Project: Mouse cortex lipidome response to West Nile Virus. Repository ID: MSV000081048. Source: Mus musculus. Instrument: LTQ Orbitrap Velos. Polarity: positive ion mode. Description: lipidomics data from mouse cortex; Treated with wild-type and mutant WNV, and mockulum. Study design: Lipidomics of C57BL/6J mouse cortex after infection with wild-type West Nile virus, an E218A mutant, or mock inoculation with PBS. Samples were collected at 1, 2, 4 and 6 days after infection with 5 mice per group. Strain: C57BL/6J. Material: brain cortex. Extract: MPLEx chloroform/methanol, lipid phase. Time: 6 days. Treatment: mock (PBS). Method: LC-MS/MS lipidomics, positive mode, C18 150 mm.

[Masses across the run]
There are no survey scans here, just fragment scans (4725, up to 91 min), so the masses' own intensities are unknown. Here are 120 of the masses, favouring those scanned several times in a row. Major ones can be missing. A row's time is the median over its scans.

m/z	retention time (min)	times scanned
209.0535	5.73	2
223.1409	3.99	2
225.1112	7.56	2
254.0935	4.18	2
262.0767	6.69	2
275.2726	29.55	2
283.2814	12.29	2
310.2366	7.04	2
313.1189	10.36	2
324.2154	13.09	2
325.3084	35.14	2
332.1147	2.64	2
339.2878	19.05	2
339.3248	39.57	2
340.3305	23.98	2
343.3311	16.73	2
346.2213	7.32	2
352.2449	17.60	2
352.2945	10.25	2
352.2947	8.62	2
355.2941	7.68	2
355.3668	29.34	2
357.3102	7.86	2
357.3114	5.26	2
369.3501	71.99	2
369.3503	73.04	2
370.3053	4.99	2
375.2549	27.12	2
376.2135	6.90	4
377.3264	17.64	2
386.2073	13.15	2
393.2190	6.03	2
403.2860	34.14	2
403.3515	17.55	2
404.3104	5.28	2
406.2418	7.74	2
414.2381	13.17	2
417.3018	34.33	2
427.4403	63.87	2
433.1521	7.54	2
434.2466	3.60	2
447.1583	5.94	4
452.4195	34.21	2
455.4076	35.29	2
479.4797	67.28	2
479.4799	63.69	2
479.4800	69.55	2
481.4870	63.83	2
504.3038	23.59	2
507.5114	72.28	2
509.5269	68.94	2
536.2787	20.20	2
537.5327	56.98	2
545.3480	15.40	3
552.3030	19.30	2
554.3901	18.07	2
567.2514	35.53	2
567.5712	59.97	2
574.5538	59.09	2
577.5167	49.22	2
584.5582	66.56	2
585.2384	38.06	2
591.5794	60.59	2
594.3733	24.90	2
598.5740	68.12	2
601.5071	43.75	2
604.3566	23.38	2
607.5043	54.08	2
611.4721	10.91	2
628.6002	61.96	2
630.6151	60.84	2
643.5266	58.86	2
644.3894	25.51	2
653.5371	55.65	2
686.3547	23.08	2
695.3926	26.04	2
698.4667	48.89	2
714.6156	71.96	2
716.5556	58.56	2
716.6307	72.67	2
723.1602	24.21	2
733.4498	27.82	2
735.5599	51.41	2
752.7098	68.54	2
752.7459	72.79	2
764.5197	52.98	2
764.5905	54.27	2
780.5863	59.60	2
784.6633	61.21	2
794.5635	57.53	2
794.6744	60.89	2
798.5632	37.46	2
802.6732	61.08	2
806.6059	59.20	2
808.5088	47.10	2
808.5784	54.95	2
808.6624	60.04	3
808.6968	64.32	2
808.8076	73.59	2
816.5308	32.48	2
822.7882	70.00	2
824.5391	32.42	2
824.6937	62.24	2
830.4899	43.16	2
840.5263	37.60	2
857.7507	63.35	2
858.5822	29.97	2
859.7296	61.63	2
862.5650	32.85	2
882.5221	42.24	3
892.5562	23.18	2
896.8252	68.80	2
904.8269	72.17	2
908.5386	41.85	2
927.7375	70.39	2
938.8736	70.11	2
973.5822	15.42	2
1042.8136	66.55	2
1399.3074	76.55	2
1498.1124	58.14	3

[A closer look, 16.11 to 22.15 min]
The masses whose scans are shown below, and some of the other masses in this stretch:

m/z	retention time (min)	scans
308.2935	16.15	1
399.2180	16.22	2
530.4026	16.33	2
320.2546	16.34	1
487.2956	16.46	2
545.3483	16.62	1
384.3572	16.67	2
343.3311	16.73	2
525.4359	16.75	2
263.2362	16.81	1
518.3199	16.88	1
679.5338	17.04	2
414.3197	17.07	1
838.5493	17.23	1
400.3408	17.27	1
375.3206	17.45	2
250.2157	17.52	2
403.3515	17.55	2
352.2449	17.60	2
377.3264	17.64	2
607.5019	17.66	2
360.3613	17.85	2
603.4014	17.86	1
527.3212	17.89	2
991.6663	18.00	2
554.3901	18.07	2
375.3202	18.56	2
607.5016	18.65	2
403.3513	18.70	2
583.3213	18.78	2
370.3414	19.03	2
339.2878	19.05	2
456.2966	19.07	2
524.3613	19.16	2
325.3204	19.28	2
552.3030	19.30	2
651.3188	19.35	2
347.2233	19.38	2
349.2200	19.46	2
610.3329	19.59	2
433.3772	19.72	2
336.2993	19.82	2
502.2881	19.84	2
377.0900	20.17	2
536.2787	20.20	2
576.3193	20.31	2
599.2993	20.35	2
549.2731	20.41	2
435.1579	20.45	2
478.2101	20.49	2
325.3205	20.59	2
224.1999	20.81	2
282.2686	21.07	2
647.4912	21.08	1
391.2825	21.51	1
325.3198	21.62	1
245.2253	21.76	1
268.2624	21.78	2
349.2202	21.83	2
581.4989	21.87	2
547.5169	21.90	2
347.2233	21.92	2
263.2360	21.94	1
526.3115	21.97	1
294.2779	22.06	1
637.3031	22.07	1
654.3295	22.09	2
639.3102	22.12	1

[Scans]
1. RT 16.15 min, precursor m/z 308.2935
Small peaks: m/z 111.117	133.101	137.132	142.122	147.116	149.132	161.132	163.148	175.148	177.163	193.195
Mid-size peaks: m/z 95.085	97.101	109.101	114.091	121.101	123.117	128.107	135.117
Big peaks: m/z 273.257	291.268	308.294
Probably FA 20:2 amide, C20H37NO, as [M+H]+.
Assigned peaks:
95.085 = C7H11+
97.101 = C7H13+
109.101 = C8H13+ (C12H25NO lost)
111.117 = C8H15+ (C12H23NO lost)
114.091 = C6H12NO+ (C14H26 lost)
121.101 = C9H13+ (C11H25NO lost)
123.117 = C9H15+ (C11H23NO lost)
128.107 = C7H14NO+ (C13H24 lost)
133.101 = C10H13+
135.117 = C10H15+ (C10H23NO lost)
137.132 = C10H17+ (C10H21NO lost)
142.122 = C8H16NO+ (C12H22 lost)
147.116 = C11H15+
149.132 = C11H17+ (C9H21NO lost)
161.132 = C12H17+
163.148 = C12H19+ (C8H19NO lost)
177.163 = C13H21+ (C7H17NO lost)
193.195 = C14H25+ (C6H13NO lost)
273.257 = C20H33+ (H2O + NH3 lost)
291.268 = C20H35O+ (NH3 lost)
308.294 = precursor

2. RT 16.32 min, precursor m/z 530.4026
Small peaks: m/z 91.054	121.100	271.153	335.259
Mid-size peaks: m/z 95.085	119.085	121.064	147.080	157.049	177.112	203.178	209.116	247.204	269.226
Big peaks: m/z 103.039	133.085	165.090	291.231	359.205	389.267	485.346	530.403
Likely formula C29H52O7 ([M+NH4]+, ion C29H56NO7+).
Assigned peaks:
91.054 = C7H7+
95.085 = C7H11+
103.039 = C4H7O3+
119.085 = C9H11+
121.064 = C8H9O+
121.100 = C9H13+
147.080 = C10H11O+
157.049 = C7H9O4+
165.090 = C10H13O2+
203.178 = C15H23+
209.116 = C12H17O3+
247.204 = C17H27O+
269.226 = C20H29+
271.153 = C14H23O5+
291.231 = C19H31O2+
359.205 = C18H31O7+ (C11H25N lost)
485.346 = C27H49O7+ (C2H7N lost)
530.403 = precursor
Possible structures for C29H52O7 [M+NH4]+ (probability):
0.07 CCCCCCCCCc1ccc(OCCOCCOCCOCCOCCOCCOCC)cc1
0.03 CCCCCCCCCCCc1ccc(OCCOCCOCCOCCOCCOCCO)cc1 (in silico)
0.03 CC(C)OCCOCCOCCOCCOCCOCCOc1ccc(C(C)(C)CC(C)(C)C)cc1 (in silico)
0.87 none of these

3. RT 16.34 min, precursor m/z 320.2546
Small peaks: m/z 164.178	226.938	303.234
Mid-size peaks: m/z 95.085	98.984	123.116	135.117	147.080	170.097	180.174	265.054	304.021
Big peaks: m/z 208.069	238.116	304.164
Composition C18H35NNaO2+; not identified further. This ion alone may not settle the call. Some main peaks are unassigned, so the spectrum may be mixed.

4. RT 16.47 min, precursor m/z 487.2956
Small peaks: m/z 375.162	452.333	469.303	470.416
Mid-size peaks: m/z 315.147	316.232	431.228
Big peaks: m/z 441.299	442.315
Tentative composition C29H44O4P+. This scan alone may not settle the call. Some main peaks are unassigned, so the spectrum may be mixed.

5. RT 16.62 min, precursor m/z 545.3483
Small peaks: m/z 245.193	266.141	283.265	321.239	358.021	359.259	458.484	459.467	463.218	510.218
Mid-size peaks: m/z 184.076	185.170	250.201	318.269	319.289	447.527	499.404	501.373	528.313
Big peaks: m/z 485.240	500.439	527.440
Tentative composition C31H50N2O4P+. This ion alone may not settle the call.

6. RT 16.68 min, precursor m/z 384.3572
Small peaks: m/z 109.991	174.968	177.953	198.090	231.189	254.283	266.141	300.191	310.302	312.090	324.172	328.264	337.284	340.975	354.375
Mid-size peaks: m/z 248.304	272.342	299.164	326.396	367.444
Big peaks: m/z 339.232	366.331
Tentative composition C22H46N3O2+. This scan alone may not settle the call. Some main peaks are unassigned, so the spectrum may be mixed.

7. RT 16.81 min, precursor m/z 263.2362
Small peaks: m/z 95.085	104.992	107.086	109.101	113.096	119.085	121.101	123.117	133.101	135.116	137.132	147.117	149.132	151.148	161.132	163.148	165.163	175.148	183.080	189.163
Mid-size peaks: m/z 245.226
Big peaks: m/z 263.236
Probably FA 18:2, C18H32O2, as [M+H-H2O]+.
Assigned peaks:
95.085 = C7H11+ (C11H20O lost)
107.086 = C8H11+ (C10H20O lost)
109.101 = C8H13+ (C10H18O lost)
113.096 = C7H13O+ (C11H18 lost)
119.085 = C9H11+ (C9H20O lost)
121.101 = C9H13+ (C9H18O lost)
123.117 = C9H15+ (C9H16O lost)
133.101 = C10H13+ (C8H18O lost)
135.116 = C10H15+ (C8H16O lost)
137.132 = C10H17+ (C8H14O lost)
147.117 = C11H15+ (C7H16O lost)
149.132 = C11H17+ (C7H14O lost)
151.148 = C11H19+ (C7H12O lost)
161.132 = C12H17+ (C6H14O lost)
163.148 = C12H19+ (C6H12O lost)
165.163 = C12H21+ (C6H10O lost)
175.148 = C13H19+ (C5H12O lost)
189.163 = C14H21+ (C4H10O lost)
245.226 = C18H29+ (H2O lost)
263.236 = precursor

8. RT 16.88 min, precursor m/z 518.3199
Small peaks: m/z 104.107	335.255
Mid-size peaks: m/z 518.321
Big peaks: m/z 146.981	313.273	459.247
Tentatively the lipid LPC 16:0 (C24H50NO7P, [M+Na]+).
Assigned peaks:
146.981 = C2H5NaO4P+
313.273 = C19H37O3+
459.247 = C21H41NaO7P+ (C3H9N lost)
518.321 = precursor

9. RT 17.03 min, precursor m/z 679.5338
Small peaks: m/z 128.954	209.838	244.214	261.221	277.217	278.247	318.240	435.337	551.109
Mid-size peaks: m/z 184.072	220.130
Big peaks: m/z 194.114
Formula candidates: C36H76N2O7P+ 0.08. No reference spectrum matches.

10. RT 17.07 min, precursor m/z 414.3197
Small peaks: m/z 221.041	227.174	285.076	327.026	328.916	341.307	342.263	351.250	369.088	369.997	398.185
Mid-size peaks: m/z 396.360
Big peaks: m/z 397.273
Composition C23H44NO5+; not identified further. This scan alone may not settle the call. Some main peaks are unassigned, so the spectrum may be mixed.

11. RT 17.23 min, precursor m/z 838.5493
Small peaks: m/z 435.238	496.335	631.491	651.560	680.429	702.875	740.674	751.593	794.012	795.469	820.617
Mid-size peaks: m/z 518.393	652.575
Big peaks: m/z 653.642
Tentative composition C46H79NO10P+. What was isolated is the M+2 isotope of that ion.

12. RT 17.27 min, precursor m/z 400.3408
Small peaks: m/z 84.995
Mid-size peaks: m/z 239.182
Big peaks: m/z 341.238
Composition C23H46NO4+; not identified further. Some main peaks are unassigned, so the spectrum may be mixed.

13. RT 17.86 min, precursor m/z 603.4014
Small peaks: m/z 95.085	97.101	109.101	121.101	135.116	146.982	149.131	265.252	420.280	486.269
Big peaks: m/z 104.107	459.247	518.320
By mass alone: 121.101 C9H13+, 104.107 C5H14NO+, 95.085 C7H11+. No formula scored well. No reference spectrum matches.

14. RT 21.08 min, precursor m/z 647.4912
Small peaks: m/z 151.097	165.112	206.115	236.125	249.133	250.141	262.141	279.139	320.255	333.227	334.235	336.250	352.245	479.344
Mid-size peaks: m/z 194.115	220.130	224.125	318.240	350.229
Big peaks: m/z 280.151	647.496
Tentative composition C36H68N2NaO6+. This scan alone may not settle the call.
Assigned peaks:
194.115 = C9H17NNaO2+
206.115 = C10H17NNaO2+
220.130 = C11H19NNaO2+
224.125 = C10H19NNaO3+
236.125 = C11H19NNaO3+
249.133 = C11H21O6+
250.141 = C12H21NNaO3+
280.151 = C13H23NNaO4+
318.240 = C18H33NNaO2+
320.255 = C18H35NNaO2+
334.235 = C18H33NNaO3+
350.229 = C18H33NNaO4+
352.245 = C18H35NNaO4+
479.344 = C25H48N2NaO5+ (C11H20O lost)
647.496 = precursor

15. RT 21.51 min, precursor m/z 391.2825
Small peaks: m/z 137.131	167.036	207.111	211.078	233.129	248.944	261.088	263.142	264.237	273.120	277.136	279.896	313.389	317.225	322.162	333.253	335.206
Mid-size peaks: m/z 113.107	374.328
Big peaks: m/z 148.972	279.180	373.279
Tentative composition C24H39O4+. Some main peaks are unassigned, so the spectrum may be mixed.

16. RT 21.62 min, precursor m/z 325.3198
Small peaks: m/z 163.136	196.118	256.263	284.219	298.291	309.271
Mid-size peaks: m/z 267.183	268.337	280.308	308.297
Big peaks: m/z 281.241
Tentative composition C20H41N2O+. This scan alone may not settle the call. Some main peaks are unassigned, so the spectrum may be mixed.

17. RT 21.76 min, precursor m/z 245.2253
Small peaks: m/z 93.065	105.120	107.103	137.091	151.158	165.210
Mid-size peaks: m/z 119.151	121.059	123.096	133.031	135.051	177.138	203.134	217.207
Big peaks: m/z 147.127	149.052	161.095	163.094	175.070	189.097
Composition C18H29+; not identified further. This scan alone may not settle the call. Some main peaks are unassigned, so the spectrum may be mixed.

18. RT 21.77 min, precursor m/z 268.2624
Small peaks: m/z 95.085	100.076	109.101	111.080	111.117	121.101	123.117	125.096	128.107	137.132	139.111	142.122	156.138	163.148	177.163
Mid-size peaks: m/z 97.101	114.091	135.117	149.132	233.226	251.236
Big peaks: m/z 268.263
Tentatively the lipid FA 17:1 amide (C17H33NO, [M+H]+).
Assigned peaks:
95.085 = C7H11+ (C10H23NO lost)
97.101 = C7H13+ (C10H21NO lost)
100.076 = C5H10NO+ (C12H24 lost)
109.101 = C8H13+ (C9H21NO lost)
111.080 = C7H11O+ (C10H23N lost)
111.117 = C8H15+ (C9H19NO lost)
114.091 = C6H12NO+ (C11H22 lost)
121.101 = C9H13+
123.117 = C9H15+ (C8H19NO lost)
125.096 = C8H13O+ (C9H21N lost)
128.107 = C7H14NO+ (C10H20 lost)
135.117 = C10H15+
137.132 = C10H17+ (C7H17NO lost)
139.111 = C9H15O+ (C8H19N lost)
142.122 = C8H16NO+ (C9H18 lost)
156.138 = C9H18NO+ (C8H16 lost)
233.226 = C17H29+ (H2O + NH3 lost)
251.236 = C17H31O+ (NH3 lost)
268.263 = precursor

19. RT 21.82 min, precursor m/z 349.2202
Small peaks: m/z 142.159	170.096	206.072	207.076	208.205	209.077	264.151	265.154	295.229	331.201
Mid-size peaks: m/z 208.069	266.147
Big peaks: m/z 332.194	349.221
Losses from the precursor: NH3 to 332.194. By mass alone: 142.159 C9H20N+. Formula candidates: C16H30N4NaO3+ 0.31. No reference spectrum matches.

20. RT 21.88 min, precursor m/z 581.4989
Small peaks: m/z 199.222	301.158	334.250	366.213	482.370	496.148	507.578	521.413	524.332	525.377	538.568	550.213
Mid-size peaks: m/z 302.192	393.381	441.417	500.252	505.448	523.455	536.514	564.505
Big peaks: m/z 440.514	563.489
Tentative composition C36H66N2NaO2+. This ion alone may not settle the call.

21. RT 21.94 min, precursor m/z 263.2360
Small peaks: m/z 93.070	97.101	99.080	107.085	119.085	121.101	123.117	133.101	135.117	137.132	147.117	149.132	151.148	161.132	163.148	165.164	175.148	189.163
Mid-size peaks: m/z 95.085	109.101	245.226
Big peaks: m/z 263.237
Probably FA 18:2, C18H32O2, as [M+H-H2O]+.
Assigned peaks:
93.070 = C7H9+ (C11H22O lost)
95.085 = C7H11+ (C11H20O lost)
97.101 = C7H13+ (C11H18O lost)
99.080 = C6H11O+ (C12H20 lost)
107.085 = C8H11+ (C10H20O lost)
109.101 = C8H13+ (C10H18O lost)
119.085 = C9H11+ (C9H20O lost)
121.101 = C9H13+ (C9H18O lost)
123.117 = C9H15+ (C9H16O lost)
133.101 = C10H13+ (C8H18O lost)
135.117 = C10H15+ (C8H16O lost)
137.132 = C10H17+ (C8H14O lost)
147.117 = C11H15+ (C7H16O lost)
149.132 = C11H17+ (C7H14O lost)
151.148 = C11H19+ (C7H12O lost)
161.132 = C12H17+ (C6H14O lost)
163.148 = C12H19+ (C6H12O lost)
165.164 = C12H21+ (C6H10O lost)
175.148 = C13H19+ (C5H12O lost)
189.163 = C14H21+ (C4H10O lost)
245.226 = C18H29+ (H2O lost)
263.237 = precursor

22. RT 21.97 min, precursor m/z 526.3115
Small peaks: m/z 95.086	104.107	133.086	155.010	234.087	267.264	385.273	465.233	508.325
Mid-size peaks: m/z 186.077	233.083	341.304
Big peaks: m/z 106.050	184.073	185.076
Tentatively the lipid LPS 18:0 (C24H48NO9P, [M+H]+).
Assigned peaks:
106.050 = C3H8NO3+
133.086 = C6H13O3+
155.010 = C3H8O5P+
184.073 = C5H15NO4P+
341.304 = C21H41O3+ (C3H8NO6P lost)

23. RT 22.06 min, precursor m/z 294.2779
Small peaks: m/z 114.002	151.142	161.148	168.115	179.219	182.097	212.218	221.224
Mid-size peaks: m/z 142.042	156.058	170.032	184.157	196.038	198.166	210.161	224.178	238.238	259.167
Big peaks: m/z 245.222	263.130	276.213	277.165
Tentative composition C19H36NO+. This scan alone may not settle the call. Some main peaks are unassigned, so the spectrum may be mixed.

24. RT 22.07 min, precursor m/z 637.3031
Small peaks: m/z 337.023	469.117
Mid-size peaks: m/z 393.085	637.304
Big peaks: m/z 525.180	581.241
Losses from the precursor: C4H8 to 581.241. Formula candidates: C29H49O15+ 0.78. If right, neutral C29H48O15, [M+H]+. If C29H49O15+: fragment formulas: 581.241 C25H41O15+, 525.180 C21H33O15+, 469.117 C17H25O15+, 393.085 C11H21O15+. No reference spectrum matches.

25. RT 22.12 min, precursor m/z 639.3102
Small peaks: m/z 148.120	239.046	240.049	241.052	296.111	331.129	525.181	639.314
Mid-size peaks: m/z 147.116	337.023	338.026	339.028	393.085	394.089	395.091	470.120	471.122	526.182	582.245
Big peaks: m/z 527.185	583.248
Losses from the precursor: C4H8 to 583.248. By mass alone: 147.116 C11H15+. Formula candidates: C31H47N2O12+ 0.11. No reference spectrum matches.

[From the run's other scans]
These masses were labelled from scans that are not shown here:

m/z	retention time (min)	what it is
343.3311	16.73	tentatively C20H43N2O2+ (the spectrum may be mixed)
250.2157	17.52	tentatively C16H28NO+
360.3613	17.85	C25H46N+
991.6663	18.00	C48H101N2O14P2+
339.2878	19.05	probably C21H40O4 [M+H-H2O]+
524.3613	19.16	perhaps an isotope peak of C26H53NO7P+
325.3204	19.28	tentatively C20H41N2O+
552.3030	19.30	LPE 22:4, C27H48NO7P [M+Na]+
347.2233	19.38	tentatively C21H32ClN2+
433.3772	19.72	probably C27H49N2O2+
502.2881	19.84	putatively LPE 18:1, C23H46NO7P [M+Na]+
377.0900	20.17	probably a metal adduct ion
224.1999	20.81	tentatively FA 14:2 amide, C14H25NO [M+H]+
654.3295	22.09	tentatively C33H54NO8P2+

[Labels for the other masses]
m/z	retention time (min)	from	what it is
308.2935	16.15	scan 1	likely FA 20:2 amide, C20H37NO [M+H]+
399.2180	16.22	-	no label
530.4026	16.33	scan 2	probably C29H52O7 [M+NH4]+
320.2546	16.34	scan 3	probably C18H35NNaO2+ (the spectrum may be mixed)
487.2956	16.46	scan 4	tentatively C29H44O4P+ (the spectrum may be mixed)
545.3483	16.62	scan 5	tentatively C31H50N2O4P+
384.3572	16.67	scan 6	tentatively C22H46N3O2+ (the spectrum may be mixed)
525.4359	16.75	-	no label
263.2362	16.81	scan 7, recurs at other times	likely FA 18:2, C18H32O2 [M+H-H2O]+ (perhaps background, or a peak's tail)
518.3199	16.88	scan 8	tentatively LPC 16:0, C24H50NO7P [M+Na]+
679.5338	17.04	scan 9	no label
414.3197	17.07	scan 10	probably C23H44NO5+ (the spectrum may be mixed)
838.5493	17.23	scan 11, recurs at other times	perhaps an isotope peak of C46H79NO10P+ (perhaps background, or a peak's tail)
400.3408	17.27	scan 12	probably C23H46NO4+ (the spectrum may be mixed)
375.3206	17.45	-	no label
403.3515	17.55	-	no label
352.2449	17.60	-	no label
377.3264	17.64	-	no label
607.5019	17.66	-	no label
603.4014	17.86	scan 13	no label
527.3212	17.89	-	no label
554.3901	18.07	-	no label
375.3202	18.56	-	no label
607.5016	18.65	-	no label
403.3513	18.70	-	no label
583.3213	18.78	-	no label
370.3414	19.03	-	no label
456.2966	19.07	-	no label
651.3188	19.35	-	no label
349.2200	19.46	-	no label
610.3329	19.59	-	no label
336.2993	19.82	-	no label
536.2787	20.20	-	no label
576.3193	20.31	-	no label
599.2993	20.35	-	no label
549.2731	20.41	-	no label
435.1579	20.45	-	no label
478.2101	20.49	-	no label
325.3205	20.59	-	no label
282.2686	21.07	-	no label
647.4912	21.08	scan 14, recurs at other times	tentatively C36H68N2NaO6+ (perhaps background, or a peak's tail)
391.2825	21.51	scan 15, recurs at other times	tentatively C24H39O4+ (the spectrum may be mixed) (perhaps background, or a peak's tail)
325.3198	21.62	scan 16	tentatively C20H41N2O+ (the spectrum may be mixed)
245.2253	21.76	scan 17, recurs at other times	probably C18H29+ (the spectrum may be mixed) (perhaps background, or a peak's tail)
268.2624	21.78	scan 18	tentatively FA 17:1 amide, C17H33NO [M+H]+, usually a lab contaminant
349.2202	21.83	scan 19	no label
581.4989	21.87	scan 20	tentatively C36H66N2NaO2+
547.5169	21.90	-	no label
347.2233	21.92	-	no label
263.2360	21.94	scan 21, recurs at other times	likely FA 18:2, C18H32O2 [M+H-H2O]+ (perhaps background, or a peak's tail)
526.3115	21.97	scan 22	tentatively LPS 18:0, C24H48NO9P [M+H]+
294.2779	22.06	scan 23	tentatively C19H36NO+ (the spectrum may be mixed)
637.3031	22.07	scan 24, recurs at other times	no label (perhaps background, or a peak's tail)
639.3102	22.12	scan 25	no label